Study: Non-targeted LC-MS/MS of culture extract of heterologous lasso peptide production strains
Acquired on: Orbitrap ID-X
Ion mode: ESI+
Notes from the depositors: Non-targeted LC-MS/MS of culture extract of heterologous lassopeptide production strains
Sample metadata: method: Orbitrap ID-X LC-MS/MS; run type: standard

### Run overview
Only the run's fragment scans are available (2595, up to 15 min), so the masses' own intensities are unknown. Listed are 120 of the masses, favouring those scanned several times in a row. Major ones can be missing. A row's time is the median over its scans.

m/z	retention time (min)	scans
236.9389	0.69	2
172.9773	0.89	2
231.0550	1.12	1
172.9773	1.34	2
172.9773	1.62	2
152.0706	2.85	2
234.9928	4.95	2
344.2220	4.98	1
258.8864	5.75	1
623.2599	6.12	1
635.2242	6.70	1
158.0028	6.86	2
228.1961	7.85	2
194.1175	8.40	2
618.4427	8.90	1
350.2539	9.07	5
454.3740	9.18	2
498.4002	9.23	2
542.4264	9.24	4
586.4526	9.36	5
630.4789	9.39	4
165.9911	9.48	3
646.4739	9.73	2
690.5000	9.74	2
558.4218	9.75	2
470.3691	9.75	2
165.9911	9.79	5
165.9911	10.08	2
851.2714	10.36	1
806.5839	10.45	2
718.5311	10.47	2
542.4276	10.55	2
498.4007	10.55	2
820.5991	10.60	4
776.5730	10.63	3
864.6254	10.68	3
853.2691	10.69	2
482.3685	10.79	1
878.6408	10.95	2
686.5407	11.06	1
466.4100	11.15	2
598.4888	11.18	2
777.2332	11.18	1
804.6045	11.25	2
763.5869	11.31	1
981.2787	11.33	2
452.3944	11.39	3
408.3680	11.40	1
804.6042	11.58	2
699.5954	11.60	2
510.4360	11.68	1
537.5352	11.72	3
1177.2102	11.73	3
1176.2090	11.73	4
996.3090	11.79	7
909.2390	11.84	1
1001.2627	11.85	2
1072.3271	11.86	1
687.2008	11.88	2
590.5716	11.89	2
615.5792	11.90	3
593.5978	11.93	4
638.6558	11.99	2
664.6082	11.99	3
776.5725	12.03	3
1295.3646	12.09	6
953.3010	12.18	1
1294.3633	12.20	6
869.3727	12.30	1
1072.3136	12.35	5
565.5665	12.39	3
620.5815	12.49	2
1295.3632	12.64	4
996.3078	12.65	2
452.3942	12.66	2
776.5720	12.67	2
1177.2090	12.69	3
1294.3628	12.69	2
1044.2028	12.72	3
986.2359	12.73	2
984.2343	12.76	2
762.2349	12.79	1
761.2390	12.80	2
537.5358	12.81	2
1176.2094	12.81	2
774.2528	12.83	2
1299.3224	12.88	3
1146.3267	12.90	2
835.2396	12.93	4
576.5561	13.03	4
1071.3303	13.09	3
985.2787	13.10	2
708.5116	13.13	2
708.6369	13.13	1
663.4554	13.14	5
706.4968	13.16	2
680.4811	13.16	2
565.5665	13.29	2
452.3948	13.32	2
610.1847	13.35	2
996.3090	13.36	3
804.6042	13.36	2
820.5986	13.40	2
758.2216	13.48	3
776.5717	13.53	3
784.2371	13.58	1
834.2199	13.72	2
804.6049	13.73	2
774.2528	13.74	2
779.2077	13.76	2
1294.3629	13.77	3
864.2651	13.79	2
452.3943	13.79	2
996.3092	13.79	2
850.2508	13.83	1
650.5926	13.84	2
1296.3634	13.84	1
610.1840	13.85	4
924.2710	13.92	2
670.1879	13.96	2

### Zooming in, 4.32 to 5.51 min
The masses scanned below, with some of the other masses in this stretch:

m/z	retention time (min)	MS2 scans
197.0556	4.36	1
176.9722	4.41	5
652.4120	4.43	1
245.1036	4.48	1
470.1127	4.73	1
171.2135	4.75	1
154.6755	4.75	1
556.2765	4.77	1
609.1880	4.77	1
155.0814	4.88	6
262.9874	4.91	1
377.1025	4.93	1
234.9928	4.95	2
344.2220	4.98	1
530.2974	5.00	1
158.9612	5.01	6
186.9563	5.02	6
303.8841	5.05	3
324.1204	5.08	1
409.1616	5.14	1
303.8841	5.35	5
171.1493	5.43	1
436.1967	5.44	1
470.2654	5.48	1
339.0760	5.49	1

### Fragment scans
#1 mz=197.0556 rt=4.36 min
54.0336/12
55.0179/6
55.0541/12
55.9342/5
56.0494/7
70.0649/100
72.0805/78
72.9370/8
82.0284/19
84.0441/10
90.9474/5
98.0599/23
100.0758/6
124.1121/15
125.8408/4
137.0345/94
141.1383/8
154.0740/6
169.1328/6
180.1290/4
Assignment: Best ion formula, uncertain: C8H9N2O4+.

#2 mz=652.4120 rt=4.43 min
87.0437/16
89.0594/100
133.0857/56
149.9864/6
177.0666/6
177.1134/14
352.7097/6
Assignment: [M+NH4]+ of C28H58O15, probably HO-PEG14-OH, OCCOCCOCCOCCOCCOCCOCCOCCOCCOCCOCCOCCOCCOCCO. Class: Organooxygen compounds.
Peak formulas, by exact mass:
  89.0594 = C4H9O2+
  87.0437 = C4H7O2+
Chance of each structure for C28H58O15 [M+NH4]+:
  HO-PEG14-OH, OCCOCCOCCOCCOCCOCCOCCOCCOCCOCCOCCOCCOCCOCCO, p=0.85
  not listed, p=0.15

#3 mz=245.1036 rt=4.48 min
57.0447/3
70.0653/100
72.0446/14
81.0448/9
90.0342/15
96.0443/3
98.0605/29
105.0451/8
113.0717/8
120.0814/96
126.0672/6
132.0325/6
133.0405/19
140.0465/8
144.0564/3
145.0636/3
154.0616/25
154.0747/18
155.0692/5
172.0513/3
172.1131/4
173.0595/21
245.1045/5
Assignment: By mass alone: 81.0448 C4H5N2+, 72.0446 C3H6NO+, 70.0653 C4H8N+.

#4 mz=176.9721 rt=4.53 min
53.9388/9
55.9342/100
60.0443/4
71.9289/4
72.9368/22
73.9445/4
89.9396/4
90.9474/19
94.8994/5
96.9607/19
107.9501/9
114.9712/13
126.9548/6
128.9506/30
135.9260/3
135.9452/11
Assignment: Likely inorganic or metal-containing ion.

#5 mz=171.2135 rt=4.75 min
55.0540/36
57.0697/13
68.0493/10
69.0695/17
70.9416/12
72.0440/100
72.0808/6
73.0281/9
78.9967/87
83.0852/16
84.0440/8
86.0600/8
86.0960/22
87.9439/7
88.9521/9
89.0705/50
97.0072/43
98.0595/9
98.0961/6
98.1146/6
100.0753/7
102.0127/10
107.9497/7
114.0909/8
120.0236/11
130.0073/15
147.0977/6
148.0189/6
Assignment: Unassigned.

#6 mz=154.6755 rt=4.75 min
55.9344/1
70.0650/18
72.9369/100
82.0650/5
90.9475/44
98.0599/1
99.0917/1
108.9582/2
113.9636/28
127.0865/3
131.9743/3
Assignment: No confident match or formula.

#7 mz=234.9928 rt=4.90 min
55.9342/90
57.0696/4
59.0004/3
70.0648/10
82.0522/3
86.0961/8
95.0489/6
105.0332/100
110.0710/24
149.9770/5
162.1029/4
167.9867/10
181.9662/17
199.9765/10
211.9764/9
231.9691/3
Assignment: Not annotated.

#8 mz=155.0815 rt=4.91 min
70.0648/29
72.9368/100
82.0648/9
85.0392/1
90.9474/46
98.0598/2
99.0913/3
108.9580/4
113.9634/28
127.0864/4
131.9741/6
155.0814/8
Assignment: Best ion formula, uncertain: C7H11N2O2+. Much of the strong signal is not assigned to this ion.

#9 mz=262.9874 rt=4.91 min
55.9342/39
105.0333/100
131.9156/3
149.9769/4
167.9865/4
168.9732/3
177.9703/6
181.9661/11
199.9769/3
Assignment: Likely inorganic or metal-containing ion.

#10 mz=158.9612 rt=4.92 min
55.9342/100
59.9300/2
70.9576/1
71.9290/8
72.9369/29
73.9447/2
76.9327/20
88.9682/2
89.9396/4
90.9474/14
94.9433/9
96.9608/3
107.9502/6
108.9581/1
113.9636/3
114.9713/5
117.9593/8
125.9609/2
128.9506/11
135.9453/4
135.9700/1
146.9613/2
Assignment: Likely inorganic or metal-containing ion.

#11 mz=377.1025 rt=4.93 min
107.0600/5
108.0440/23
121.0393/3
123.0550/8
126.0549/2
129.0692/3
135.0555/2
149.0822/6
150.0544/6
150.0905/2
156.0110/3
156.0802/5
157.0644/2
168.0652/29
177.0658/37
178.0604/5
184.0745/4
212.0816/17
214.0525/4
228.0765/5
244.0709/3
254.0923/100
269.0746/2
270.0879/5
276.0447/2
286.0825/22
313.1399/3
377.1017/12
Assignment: [M+H]+ of C15H16N6O4S; a weak lead is CC(=O)Nc1ccc(O)c(N=Nc2ccc(S(=O)(=O)N=C(N)N)cc2)c1 or something close to it. Class: Benzene and substituted derivatives.
Peak formulas, by exact mass:
  377.1017 = C15H17N6O4S+ (precursor)
  286.0825 = C14H12N3O4+
  254.0923 = C14H12N3O2+
  178.0604 = C8H8N3O2+
  177.0658 = C9H9N2O2+
  168.0652 = C8H10NO3+
  156.0802 = C11H10N+
  150.0544 = C8H8NO2+
  149.0822 = C7H9N4+
  123.0550 = C6H7N2O+
  108.0440 = C6H6NO+
  107.0600 = C6H7N2+
Chance of each structure for C15H16N6O4S [M+H]+:
  CC(=O)Nc1ccc(O)c(N=Nc2ccc(S(=O)(=O)N=C(N)N)cc2)c1, p=0.14
  CC(=O)Nc1cc(N=Nc2ccc(S(=O)(=O)N=C(N)N)cc2)ccc1O (in silico), p=0.03
  not listed, p=0.83

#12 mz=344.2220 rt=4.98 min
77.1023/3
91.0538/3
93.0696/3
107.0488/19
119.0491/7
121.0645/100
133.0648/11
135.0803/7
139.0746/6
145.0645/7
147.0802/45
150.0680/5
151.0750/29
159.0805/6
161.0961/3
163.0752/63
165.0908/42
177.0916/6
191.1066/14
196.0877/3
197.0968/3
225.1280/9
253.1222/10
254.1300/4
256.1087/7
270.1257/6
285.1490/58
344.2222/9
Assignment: Best ion formula, uncertain: C21H30NO3+.
Peak formulas, by exact mass:
  344.2222 = C21H30NO3+ (precursor)
  191.1066 = C12H15O2+
  165.0908 = C10H13O2+
  163.0752 = C10H11O2+
  159.0805 = C11H11O+
  151.0750 = C9H11O2+
  147.0802 = C10H11O+
  145.0645 = C10H9O+
  139.0746 = C8H11O2+
  135.0803 = C9H11O+
  133.0648 = C9H9O+
  121.0645 = C8H9O+
  119.0491 = C8H7O+
  107.0488 = C7H7O+

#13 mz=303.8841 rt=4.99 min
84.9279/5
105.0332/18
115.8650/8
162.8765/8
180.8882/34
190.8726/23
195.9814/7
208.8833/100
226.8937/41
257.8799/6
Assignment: Likely inorganic or metal-containing ion.

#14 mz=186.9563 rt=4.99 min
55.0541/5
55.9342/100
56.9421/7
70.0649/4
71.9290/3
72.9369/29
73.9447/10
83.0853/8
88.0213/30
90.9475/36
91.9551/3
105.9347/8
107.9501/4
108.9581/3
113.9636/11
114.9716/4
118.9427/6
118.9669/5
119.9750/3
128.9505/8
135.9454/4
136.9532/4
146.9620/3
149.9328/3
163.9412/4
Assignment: Likely inorganic or metal-containing ion.

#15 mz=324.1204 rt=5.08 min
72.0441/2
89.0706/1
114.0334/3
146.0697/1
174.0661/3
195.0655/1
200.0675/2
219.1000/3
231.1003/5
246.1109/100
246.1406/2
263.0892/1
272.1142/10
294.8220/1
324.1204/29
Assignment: No confident match or formula.

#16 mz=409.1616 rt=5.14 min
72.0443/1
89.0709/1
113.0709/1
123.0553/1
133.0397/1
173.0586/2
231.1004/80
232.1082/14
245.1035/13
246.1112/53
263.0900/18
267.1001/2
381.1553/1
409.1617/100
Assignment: Candidate ion formulas, none certain: C19H25N2O8+, score 0.23.

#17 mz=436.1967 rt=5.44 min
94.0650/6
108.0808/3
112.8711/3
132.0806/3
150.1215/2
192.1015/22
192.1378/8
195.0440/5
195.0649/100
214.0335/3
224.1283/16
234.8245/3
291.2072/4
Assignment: Ion C22H30NO8+, likely [M+H]+ of C22H29NO8; structure open.
Peak formulas, by exact mass:
  224.1283 = C12H18NO3+
  195.0649 = C10H11O4+
  195.0440 = C13H7O2+
  192.1378 = C12H18NO+
  192.1015 = C11H14NO2+
  94.0650 = C6H8N+

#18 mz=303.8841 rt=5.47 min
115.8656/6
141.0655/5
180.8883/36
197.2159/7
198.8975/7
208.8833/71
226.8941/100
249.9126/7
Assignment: Likely inorganic or metal-containing ion.

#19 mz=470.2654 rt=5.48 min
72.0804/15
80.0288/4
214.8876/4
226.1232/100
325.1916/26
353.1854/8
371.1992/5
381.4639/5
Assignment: Ion C26H36N3O5+, likely [M+H]+ of C26H35N3O5; structure open.

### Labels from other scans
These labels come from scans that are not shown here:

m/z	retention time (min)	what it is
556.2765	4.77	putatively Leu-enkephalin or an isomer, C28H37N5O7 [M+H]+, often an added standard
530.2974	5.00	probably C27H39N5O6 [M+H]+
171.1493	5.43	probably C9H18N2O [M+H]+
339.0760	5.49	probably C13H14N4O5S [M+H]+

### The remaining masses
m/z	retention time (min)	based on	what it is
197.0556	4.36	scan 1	tentatively C8H9N2O4+
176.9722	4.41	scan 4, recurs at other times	probably an inorganic or metal-containing ion (perhaps background, or a peak's tail)
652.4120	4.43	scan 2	likely HO-PEG14-OH, C28H58O15 [M+NH4]+, usually a lab contaminant
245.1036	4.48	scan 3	unassigned
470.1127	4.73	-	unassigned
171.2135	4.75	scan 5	unassigned
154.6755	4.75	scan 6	unassigned
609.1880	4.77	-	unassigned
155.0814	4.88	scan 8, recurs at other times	tentatively C7H11N2O2+ (the spectrum may be mixed) (perhaps background, or a peak's tail)
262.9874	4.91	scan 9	probably an inorganic or metal-containing ion
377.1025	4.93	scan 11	tentatively CC(=O)Nc1ccc(O)c(N=Nc2ccc(S(=O)(=O)N=C(N)N)cc2)c1 or an isomer, C15H16N6O4S [M+H]+
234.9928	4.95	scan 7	unassigned
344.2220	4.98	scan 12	tentatively C21H30NO3+
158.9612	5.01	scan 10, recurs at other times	probably an inorganic or metal-containing ion (perhaps background, or a peak's tail)
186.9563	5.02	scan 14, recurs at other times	probably an inorganic or metal-containing ion (perhaps background, or a peak's tail)
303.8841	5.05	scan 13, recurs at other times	probably an inorganic or metal-containing ion (perhaps background, or a peak's tail)
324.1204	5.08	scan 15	unassigned
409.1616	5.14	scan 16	unassigned
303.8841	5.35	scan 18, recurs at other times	probably an inorganic or metal-containing ion (perhaps background, or a peak's tail)
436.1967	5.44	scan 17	probably C22H29NO8 [M+H]+
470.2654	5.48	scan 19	probably C26H35N3O5 [M+H]+